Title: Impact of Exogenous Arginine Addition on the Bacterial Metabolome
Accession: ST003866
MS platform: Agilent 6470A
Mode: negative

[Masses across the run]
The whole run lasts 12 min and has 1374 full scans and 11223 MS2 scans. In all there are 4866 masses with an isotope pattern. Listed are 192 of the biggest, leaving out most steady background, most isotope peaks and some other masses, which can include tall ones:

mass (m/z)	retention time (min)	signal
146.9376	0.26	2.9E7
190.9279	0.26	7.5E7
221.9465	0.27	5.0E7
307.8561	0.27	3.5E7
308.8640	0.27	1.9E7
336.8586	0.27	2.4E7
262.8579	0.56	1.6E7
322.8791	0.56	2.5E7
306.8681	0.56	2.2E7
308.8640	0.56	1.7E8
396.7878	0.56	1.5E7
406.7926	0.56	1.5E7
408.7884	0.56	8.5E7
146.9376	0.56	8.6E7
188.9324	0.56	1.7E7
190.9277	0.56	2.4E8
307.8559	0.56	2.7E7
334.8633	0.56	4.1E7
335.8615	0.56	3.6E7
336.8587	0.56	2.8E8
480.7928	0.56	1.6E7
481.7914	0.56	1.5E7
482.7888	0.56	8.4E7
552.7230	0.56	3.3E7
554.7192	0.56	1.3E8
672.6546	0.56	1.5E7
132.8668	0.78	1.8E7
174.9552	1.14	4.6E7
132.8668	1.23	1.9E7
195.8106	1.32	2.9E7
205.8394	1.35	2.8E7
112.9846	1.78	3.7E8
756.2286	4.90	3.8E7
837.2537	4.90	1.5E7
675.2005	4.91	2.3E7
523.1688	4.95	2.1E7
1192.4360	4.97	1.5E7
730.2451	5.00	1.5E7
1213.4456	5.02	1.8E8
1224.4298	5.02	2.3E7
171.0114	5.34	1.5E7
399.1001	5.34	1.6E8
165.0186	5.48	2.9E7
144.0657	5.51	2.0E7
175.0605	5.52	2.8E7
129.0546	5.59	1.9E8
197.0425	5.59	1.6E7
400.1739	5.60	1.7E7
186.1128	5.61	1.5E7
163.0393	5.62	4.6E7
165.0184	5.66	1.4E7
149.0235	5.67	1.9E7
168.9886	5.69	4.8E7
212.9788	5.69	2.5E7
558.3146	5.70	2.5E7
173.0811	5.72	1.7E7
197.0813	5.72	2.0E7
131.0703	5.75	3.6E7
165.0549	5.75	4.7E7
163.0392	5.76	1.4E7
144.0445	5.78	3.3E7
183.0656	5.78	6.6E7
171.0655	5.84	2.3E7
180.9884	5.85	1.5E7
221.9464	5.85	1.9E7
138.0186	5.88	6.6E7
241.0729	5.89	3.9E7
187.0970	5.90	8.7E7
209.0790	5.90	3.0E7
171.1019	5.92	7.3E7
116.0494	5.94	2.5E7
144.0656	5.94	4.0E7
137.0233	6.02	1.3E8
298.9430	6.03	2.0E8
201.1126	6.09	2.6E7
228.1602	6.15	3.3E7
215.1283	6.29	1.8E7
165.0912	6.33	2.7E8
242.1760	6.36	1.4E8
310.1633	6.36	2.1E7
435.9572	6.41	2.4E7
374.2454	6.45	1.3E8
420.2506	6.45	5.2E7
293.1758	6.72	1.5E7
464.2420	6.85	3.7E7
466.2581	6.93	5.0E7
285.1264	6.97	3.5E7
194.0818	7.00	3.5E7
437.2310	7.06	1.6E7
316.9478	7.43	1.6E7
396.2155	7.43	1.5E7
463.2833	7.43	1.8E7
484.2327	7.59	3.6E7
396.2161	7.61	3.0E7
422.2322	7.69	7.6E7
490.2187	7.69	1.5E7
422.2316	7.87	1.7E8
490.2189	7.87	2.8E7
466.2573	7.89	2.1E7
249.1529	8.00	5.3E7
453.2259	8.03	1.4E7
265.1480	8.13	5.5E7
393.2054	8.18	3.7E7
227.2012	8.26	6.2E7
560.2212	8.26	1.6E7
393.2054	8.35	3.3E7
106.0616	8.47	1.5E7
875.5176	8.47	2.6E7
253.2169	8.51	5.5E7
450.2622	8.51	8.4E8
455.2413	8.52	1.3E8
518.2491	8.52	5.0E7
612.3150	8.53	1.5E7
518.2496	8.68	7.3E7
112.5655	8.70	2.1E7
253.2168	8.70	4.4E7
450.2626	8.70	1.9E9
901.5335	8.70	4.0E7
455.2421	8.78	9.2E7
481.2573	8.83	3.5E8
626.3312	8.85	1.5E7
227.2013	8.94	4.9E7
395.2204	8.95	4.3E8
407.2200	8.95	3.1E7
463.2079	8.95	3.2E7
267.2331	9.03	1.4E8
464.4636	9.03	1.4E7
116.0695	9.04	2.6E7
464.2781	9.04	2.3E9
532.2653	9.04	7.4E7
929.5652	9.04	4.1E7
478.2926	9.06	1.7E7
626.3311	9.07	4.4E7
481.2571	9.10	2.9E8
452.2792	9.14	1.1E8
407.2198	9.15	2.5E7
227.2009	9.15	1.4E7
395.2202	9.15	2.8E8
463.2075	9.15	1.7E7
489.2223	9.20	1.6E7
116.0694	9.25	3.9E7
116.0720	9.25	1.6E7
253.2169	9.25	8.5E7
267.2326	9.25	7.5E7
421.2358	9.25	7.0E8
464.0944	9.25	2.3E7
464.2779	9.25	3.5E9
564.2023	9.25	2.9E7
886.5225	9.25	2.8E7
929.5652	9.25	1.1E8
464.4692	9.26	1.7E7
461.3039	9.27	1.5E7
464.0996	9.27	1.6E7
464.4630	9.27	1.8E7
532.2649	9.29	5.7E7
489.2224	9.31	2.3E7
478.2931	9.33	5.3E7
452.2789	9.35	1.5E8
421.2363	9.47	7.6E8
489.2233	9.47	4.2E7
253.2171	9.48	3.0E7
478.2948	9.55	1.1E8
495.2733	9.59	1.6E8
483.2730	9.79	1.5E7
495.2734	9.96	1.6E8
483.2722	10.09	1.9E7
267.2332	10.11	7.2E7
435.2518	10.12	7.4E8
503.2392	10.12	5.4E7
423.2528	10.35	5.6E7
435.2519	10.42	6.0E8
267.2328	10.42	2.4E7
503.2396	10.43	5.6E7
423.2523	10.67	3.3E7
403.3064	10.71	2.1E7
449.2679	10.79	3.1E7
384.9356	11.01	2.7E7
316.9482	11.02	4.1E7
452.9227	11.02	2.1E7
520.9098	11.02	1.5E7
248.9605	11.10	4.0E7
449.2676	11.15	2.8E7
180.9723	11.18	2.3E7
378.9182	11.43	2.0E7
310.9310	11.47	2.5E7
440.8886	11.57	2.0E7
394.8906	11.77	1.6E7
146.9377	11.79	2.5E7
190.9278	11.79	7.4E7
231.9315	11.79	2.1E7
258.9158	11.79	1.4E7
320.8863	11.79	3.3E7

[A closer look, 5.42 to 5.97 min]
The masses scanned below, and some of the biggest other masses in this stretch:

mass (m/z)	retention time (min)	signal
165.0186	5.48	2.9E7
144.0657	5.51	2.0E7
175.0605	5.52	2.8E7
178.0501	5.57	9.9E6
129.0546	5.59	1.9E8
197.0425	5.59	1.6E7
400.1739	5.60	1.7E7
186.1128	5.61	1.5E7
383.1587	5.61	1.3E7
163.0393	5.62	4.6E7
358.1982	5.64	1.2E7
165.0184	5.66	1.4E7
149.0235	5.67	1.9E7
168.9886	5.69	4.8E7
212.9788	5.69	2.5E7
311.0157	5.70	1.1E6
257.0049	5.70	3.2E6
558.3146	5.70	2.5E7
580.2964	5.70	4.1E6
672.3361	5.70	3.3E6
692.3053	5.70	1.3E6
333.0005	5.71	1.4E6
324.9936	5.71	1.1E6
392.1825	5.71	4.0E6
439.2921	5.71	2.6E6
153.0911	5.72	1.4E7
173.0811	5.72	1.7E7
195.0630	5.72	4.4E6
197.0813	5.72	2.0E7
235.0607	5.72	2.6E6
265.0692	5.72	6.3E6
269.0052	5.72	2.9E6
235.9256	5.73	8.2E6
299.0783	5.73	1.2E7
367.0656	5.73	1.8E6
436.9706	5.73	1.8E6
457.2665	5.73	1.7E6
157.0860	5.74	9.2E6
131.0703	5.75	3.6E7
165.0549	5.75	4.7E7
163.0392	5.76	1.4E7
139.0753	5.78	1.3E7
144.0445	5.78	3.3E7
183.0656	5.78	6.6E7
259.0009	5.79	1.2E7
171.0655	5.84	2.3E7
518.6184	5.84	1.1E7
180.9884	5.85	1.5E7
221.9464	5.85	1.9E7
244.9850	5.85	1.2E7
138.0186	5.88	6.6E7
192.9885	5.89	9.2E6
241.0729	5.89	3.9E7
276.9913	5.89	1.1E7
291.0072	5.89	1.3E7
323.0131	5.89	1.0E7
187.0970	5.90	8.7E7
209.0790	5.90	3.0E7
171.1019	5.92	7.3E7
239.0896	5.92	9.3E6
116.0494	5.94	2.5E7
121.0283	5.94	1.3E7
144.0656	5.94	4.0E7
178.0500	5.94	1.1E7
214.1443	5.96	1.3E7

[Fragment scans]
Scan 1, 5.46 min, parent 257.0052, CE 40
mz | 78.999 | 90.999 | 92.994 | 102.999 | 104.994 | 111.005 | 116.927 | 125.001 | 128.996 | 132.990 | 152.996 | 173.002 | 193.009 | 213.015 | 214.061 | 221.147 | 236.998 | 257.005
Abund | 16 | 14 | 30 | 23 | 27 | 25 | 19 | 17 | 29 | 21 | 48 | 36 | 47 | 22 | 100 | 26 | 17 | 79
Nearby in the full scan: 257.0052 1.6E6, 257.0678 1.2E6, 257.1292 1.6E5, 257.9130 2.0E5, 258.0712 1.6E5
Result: Tentative composition C6H4F7O3-. The spectrum may be mixed.
Peak formulas, by exact mass: 92.994 C3F3-; 104.994 C4F3-; 132.990 C5F3O-; 173.002 C5H2F5O- loss of CH2F2O2; 193.009 C5H3F6O- loss of CHFO2; 213.015 C5H4F7O- loss of CO2; 236.998 C6H3F6O3- loss of HF; 257.005 precursor

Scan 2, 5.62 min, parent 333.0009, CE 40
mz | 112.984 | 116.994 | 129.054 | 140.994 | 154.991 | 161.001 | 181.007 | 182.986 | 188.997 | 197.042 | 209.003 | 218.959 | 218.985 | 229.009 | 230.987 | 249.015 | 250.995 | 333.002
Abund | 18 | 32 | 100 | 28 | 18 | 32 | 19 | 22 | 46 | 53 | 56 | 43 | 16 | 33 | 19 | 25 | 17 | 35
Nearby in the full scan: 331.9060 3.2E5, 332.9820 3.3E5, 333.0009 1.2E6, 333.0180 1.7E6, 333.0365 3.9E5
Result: Tentative formulas, best first: C14H9N2O4S2-, score 0.20. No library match. The spectrum may be mixed.

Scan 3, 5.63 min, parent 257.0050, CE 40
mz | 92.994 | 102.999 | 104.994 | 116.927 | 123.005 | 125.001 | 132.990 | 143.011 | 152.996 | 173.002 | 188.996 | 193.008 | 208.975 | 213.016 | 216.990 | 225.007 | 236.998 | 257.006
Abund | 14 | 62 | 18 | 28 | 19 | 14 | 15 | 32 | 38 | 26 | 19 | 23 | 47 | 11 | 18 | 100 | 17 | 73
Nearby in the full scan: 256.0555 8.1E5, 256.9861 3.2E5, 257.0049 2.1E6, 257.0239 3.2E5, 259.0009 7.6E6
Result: Tentative composition C6H4F7O3-. A better scan would help confirm this.
Peak formulas, by exact mass: 92.994 C3F3-; 104.994 C4F3-; 123.005 C4H2F3O-; 132.990 C5F3O-; 143.011 C4H3F4O-; 173.002 C5H2F5O- loss of CH2F2O2; 188.996 C5H2F5O2- loss of CH2F2O; 193.008 C5H3F6O- loss of CHFO2; 213.016 C5H4F7O- loss of CO2; 236.998 C6H3F6O3- loss of HF; 257.006 precursor

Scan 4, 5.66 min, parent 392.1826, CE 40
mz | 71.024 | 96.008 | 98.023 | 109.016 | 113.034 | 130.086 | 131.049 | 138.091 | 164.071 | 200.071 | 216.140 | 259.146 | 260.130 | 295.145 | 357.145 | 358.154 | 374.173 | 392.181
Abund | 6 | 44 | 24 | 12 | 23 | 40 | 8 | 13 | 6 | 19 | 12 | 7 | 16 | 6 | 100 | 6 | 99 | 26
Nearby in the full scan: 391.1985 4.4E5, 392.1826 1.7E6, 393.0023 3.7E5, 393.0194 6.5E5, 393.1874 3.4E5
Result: [M-H]- of C19H27N3O6; a weak lead is Asp-Phe-Ile, CCC(C)C(NC(=O)C(Cc1ccccc1)NC(=O)C(N)CC(=O)O)C(=O)O or something close to it. Likely class: Polypeptides.
Peak formulas, by exact mass: 71.024 C2H3N2O-; 96.008 C4H2NO2-; 98.023 C4H4NO2-; 113.034 C4H5N2O2-; 130.086 C6H12NO2-; 131.049 C9H7O-; 138.091 C8H12NO-; 164.071 C9H10NO2-; 200.071 C12H10NO2-; 216.140 C14H18NO-; 259.146 C15H19N2O2-; 295.145 C18H19N2O2-; 357.145 C19H21N2O5- loss of H2O + NH3; 374.173 C19H24N3O5- loss of H2O; 392.181 precursor

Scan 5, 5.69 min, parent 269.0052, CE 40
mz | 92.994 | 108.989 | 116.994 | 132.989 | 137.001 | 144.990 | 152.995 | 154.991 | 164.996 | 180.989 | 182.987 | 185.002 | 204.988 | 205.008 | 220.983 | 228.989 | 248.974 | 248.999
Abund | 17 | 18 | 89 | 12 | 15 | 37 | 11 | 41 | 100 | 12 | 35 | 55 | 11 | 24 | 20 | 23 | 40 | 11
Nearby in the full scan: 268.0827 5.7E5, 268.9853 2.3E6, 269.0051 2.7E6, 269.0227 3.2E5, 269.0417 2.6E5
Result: Ion formula C7H4F7O3-; adduct and structure open.
Peak formulas, by exact mass: 92.994 C3F3-; 108.989 C3F3O-; 116.994 C5F3-; 132.989 C5F3O-; 152.995 C5HF4O-; 204.988 C6F7- loss of CH2O2 + H2O; 205.008 C6H3F6O- loss of CHFO2; 220.983 C6F7O- loss of CH4O2; 248.999 C7H3F6O3- loss of HF

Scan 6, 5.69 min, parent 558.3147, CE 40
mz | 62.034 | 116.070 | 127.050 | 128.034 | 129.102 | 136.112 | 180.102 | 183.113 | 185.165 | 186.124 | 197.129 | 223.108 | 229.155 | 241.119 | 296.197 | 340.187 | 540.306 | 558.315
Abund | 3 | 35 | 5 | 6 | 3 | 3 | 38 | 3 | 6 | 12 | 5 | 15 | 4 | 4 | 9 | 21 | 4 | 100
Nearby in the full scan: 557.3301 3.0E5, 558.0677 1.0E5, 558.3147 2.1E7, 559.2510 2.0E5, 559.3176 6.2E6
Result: Ion C25H44N5O9-, likely [M-H]- of C25H45N5O9; structure open. Likely class: Carboxylic acids and derivatives.
Peak formulas, by exact mass: 116.070 C5H10NO2-; 127.050 C5H7N2O2-; 128.034 C5H6NO3-; 129.102 C6H13N2O-; 136.112 C9H14N-; 180.102 C10H14NO2-; 183.113 C9H15N2O2-; 185.165 C10H21N2O-; 186.124 C8H16N3O2-; 197.129 C10H17N2O2-; 223.108 C11H15N2O3-; 229.155 C11H21N2O3-; 340.187 C16H26N3O5-; 540.306 C25H42N5O8- loss of H2O; 558.315 precursor

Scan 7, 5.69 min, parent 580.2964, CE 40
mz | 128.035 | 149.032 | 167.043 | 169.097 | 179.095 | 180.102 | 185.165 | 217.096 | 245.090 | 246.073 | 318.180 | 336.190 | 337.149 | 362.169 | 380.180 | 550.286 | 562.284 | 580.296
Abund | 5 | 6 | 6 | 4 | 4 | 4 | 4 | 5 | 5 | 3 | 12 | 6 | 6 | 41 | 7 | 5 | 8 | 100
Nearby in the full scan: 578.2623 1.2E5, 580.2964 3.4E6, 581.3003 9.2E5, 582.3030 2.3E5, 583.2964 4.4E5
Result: Comes out with scan 6, and the two masses fit one molecule, C25H45N5O9, as [M-H]- there and [M+Na-2H]- here. That would make the ion C25H43N5NaO9-.
Peak formulas, by exact mass: 128.035 C5H6NO3-; 180.102 C10H14NO2-; 185.165 C10H21N2O-; 550.286 C24H41N5NaO8- loss of CH2O; 562.284 C25H41N5NaO8- loss of H2O; 580.296 precursor

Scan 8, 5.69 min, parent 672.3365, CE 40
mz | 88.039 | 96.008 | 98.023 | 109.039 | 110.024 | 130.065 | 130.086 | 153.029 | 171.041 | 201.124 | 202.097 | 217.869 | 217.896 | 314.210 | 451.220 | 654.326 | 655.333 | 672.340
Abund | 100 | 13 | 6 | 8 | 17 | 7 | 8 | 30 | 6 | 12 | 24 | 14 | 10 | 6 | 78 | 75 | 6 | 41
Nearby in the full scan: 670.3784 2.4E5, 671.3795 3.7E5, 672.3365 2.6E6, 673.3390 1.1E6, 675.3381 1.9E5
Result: Precursor loses H2O to 654.326. No formula scored well. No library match.

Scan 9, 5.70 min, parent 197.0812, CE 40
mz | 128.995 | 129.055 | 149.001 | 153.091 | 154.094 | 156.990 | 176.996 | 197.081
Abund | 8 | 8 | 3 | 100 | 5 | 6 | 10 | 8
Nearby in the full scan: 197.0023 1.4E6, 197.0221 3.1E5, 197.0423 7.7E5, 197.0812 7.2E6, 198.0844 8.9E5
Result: Ion C10H13O4-, likely [M-H]- of C10H14O4; structure open.
Ranked candidates for C10H14O4 [M-H]-: 0.22 Camphanic acid, CC12CCC(C(=O)O)(OC1=O)C2(C)C; 0.78 not listed
Peak formulas, by exact mass: 129.055 C6H9O3- loss of C4H4O; 153.091 C9H13O2- loss of CO2; 197.081 precursor

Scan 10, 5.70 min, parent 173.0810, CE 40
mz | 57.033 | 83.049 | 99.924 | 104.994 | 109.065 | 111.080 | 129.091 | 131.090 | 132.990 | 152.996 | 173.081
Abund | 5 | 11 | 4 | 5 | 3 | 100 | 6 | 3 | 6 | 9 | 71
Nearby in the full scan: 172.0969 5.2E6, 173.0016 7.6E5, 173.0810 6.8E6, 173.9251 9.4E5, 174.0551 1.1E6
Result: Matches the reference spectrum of Suberic acid. Formula C8H14O4, ion [M-H]-, structure O=C(O)CCCCCCC(=O)O. Shorthand FA 8:1;O2. (Fatty Acyls).
Peak formulas, by exact mass: 57.033 C3H5O-; 83.049 C5H7O- loss of C3H6O3; 109.065 C7H9O- loss of CH2O2 + H2O; 111.080 C7H11O- loss of CH2O3; 129.091 C7H13O2- loss of CO2; 173.081 precursor

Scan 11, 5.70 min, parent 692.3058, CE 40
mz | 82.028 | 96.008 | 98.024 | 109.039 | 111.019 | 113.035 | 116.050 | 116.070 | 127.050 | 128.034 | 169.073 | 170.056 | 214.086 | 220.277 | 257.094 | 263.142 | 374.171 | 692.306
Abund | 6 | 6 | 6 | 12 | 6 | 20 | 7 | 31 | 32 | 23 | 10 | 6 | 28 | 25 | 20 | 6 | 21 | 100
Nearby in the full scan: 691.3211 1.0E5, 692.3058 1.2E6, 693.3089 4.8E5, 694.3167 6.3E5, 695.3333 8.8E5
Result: No formula scored well. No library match.

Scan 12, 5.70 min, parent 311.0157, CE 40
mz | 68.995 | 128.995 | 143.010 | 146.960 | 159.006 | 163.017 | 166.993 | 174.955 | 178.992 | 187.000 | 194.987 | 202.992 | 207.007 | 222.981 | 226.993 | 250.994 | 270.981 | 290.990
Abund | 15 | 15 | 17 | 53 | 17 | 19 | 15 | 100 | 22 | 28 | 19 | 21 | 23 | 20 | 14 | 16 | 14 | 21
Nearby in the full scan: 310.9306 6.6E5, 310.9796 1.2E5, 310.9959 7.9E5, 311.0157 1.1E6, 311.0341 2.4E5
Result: Tentative composition C9H6F7O4-. This ion alone may not settle the call. The spectrum may be mixed.
Peak formulas, by exact mass: 68.995 CF3-; 143.010 C7H2F3-; 159.006 C7H2F3O-; 250.994 C7H2F7O2- loss of C2H4O2; 270.981 C6H2F7O4- loss of C3H4

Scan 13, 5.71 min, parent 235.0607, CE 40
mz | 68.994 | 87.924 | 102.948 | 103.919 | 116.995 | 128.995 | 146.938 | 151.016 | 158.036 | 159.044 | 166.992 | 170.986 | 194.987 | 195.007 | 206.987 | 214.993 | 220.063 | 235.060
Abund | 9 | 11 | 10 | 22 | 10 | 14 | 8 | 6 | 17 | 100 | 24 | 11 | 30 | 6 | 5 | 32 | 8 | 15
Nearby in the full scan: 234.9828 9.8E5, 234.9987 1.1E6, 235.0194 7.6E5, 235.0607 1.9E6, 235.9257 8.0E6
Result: Ion C12H11O5-, likely [M-H]- of C12H12O5; structure open. The spectrum may be mixed.

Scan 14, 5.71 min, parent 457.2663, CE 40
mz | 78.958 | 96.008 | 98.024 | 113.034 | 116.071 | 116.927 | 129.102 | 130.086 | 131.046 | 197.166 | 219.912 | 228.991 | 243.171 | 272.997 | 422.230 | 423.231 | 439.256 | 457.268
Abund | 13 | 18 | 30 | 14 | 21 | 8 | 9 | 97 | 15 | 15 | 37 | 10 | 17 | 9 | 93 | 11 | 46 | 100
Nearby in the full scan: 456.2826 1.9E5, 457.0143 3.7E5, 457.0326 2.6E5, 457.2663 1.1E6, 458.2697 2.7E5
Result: Ion formula C21H37N4O7-; adduct and structure open.
Peak formulas, by exact mass: 96.008 C4H2NO2-; 98.024 C4H4NO2-; 113.034 C4H5N2O2-; 116.071 C5H10NO2-; 129.102 C6H13N2O-; 130.086 C6H12NO2-; 131.046 C4H7N2O3-; 197.166 C11H21N2O-; 422.230 C21H32N3O6- loss of H2O + NH3; 439.256 C21H35N4O6- loss of H2O; 457.268 precursor

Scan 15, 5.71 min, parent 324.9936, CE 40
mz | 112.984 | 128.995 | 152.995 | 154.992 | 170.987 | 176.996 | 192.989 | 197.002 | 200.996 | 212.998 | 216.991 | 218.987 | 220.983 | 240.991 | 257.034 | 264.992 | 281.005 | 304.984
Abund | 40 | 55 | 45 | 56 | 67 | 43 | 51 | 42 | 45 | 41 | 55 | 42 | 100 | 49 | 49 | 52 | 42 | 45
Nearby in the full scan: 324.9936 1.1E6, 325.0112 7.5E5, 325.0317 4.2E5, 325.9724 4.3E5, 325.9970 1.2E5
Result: Precursor loses HF to 304.984, CO2 to 281.005. No formula scored well. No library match. The spectrum may be mixed.

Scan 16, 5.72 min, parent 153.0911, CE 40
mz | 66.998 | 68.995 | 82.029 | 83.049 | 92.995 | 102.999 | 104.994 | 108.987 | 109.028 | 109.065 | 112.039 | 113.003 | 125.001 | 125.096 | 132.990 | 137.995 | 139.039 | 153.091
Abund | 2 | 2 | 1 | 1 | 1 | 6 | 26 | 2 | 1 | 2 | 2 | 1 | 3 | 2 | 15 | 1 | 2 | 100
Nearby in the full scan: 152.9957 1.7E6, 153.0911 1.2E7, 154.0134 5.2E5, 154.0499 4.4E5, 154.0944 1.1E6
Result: Appears at about the same time as scan 9, whose fragments include this mass, so it may be a piece formed before the scan. From this scan alone: Ion C9H13O2-, likely [M-H]- of C9H14O2; structure open.

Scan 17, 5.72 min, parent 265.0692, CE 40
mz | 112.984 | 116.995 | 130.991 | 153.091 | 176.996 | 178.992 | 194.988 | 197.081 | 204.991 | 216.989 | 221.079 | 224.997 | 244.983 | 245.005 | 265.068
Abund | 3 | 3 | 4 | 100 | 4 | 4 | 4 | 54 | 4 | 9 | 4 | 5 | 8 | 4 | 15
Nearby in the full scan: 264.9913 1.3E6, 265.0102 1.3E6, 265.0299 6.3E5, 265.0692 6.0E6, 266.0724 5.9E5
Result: Elutes with scan 9, and the two masses fit one molecule, C10H14O4, as [M-H]- there and [M-H+HCOONa]- here. That would make the ion C11H14NaO6-.
Peak formulas, by exact mass: 153.091 C9H13O2-; 197.081 C10H13O4- loss of CHNaO2; 265.068 precursor

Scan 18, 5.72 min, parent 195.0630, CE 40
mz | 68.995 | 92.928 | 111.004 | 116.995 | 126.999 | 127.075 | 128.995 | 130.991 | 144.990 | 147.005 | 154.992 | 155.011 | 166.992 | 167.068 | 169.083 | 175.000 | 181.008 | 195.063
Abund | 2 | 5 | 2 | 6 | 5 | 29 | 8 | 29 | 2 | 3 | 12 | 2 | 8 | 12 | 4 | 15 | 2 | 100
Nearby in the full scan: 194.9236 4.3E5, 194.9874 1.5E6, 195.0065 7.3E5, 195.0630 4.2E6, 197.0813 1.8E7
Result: Appears at about the same time as scan 10, and together they fit one molecule, C8H14O4, as [M-H]- there and [M+Na-2H]- here. That would make the ion C8H12NaO4-.

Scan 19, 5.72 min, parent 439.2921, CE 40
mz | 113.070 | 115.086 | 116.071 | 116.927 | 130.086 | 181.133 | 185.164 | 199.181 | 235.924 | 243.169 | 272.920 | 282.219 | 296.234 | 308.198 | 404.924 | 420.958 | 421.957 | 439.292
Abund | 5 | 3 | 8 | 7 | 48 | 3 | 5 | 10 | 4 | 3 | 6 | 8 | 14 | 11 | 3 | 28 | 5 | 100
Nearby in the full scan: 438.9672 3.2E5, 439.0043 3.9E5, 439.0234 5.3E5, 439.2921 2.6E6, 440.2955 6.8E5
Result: Ion C22H39N4O5-, likely [M-H]- of C22H40N4O5; structure open.
Peak formulas, by exact mass: 113.070 C5H9N2O-; 115.086 C5H11N2O-; 116.071 C5H10NO2-; 130.086 C6H12NO2-; 181.133 C10H17N2O-; 185.164 C10H21N2O-; 199.181 C11H23N2O-; 243.169 C12H23N2O3-; 439.292 precursor

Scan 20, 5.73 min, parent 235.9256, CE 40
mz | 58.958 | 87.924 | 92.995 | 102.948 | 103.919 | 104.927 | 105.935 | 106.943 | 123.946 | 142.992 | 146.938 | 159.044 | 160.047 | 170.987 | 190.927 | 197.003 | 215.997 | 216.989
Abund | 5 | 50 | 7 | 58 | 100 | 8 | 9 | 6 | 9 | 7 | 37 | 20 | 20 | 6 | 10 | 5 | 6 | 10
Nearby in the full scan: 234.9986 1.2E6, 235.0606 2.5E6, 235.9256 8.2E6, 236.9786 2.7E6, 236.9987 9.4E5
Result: Reads as inorganic or metal-containing ion.

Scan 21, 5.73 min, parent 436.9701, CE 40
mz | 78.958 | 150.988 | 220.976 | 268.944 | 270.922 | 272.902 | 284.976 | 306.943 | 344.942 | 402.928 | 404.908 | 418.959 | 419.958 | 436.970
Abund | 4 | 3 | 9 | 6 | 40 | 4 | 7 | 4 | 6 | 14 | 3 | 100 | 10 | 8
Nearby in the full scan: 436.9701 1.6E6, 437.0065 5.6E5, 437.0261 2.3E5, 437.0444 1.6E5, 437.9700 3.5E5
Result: Reads as inorganic or metal-containing ion.

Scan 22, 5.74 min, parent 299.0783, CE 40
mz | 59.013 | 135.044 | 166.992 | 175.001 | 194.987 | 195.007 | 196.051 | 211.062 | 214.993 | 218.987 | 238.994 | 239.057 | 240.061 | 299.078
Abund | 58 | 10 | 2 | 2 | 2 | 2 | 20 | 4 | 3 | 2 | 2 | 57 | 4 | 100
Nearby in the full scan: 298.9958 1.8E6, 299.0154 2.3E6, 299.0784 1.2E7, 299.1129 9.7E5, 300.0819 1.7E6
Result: Tentative composition C14H11N4O4-.
Peak formulas, by exact mass: 59.013 C2H3O2-; 135.044 C8H7O2-; 196.051 C11H6N3O-; 211.062 C11H7N4O- loss of C3H4O3; 239.057 C12H7N4O2- loss of C2H4O2; 299.078 precursor

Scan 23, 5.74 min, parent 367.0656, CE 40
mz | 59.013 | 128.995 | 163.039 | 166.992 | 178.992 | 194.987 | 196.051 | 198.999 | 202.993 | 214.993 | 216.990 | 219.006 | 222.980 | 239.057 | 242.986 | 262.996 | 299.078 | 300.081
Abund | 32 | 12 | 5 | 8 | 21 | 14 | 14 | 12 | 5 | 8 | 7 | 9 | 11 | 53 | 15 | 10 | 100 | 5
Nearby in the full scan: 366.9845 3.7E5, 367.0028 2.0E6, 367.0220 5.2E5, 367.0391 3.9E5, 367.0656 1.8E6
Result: Tentative composition C15H12N4NaO6-. This ion alone may not settle the call. The spectrum may be mixed.
Peak formulas, by exact mass: 59.013 C2H3O2-; 163.039 C9H7O3-; 196.051 C11H6N3O-; 299.078 C14H11N4O4- loss of CHNaO2

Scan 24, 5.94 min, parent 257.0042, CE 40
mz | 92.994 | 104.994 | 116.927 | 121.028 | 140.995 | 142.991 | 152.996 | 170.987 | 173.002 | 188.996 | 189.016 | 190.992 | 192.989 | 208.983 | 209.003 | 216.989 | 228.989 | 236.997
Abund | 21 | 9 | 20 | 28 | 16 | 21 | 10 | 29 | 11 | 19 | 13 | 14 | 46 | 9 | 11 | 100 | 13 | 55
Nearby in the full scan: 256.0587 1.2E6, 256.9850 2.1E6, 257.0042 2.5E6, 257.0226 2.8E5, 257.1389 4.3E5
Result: Precursor loses HF to 236.997, CH2O2 + H2O to 192.989. No formula scored well. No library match. The spectrum may be mixed.

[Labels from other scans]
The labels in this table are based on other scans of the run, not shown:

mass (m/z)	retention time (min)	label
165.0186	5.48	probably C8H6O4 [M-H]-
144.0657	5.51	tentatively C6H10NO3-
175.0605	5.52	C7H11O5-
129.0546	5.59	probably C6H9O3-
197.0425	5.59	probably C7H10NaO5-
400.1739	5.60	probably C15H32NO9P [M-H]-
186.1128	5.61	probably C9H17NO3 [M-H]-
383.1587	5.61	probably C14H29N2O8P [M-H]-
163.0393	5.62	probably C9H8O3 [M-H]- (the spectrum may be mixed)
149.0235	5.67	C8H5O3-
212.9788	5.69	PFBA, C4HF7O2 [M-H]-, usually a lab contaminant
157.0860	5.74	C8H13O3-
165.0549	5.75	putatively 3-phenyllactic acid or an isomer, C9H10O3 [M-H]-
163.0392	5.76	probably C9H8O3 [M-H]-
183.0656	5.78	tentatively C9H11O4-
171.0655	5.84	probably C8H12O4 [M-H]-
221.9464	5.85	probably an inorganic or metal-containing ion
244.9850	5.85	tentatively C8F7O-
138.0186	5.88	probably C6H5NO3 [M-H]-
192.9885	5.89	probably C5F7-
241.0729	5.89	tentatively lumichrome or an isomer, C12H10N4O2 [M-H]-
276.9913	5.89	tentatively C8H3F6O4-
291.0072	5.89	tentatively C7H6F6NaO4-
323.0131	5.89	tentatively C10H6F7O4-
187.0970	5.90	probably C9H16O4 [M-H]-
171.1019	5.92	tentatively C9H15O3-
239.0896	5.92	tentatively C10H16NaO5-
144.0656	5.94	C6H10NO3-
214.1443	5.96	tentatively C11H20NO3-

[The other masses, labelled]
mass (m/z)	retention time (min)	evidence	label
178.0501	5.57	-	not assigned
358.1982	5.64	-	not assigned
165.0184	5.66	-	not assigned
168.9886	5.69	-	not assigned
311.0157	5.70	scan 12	tentatively C9H6F7O4- (the spectrum may be mixed)
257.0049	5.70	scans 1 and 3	tentatively C6H4F7O3- (the spectrum may be mixed)
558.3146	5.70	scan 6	probably C25H45N5O9 [M-H]-
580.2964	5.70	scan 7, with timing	probably [M+Na-2H]- of the molecule that gives 558.3146 (C25H45N5O9)
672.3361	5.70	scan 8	not assigned
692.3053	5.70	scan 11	not assigned
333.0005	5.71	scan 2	not assigned
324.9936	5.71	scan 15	not assigned
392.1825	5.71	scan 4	tentatively Asp-Phe-Ile or an isomer, C19H27N3O6 [M-H]-
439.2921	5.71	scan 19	probably C22H40N4O5 [M-H]-
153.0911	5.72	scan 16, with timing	C9H13O2-, probably an in-source fragment of the molecule that gives 197.0813 (C10H14O4)
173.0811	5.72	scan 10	putatively Suberic acid, C8H14O4 [M-H]-
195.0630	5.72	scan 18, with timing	probably [M+Na-2H]- of the molecule that gives 173.0811 (putatively Suberic acid)
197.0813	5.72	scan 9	probably C10H14O4 [M-H]-
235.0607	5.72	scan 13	probably C12H12O5 [M-H]- (the spectrum may be mixed)
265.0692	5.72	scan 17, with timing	probably [M-H+HCOONa]- of the molecule that gives 197.0813 (C10H14O4)
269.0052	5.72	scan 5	C7H4F7O3-
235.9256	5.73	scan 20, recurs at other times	probably an inorganic or metal-containing ion (perhaps background, or a peak's tail)
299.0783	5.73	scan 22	tentatively C14H11N4O4-
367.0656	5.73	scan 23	tentatively C15H12N4NaO6- (the spectrum may be mixed)
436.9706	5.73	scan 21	probably an inorganic or metal-containing ion
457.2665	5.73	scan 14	C21H37N4O7-
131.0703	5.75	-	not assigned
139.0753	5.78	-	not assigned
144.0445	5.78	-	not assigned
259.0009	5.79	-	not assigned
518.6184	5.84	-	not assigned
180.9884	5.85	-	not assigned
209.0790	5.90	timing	probably [M+Na-2H]- of the molecule that gives 187.0970 (C9H16O4)
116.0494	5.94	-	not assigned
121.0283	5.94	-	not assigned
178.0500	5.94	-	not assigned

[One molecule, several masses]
- At 5.70 min, 2 masses probably come from one molecule, C25H45N5O9: 558.3146 [M-H]- and 580.2964 [M+Na-2H]-.
- At 5.72 min, 2 masses probably come from one molecule, putatively Suberic acid (C8H14O4): 173.0811 [M-H]- and 195.0630 [M+Na-2H]-.
- At 5.72 min, 3 masses probably come from one molecule, C10H14O4: 197.0813 [M-H]-, 265.0692 [M-H+HCOONa]- and 153.0911 fragment.
- At 5.90 min, 2 masses probably come from one molecule, C9H16O4: 187.0970 [M-H]- and 209.0790 [M+Na-2H]-.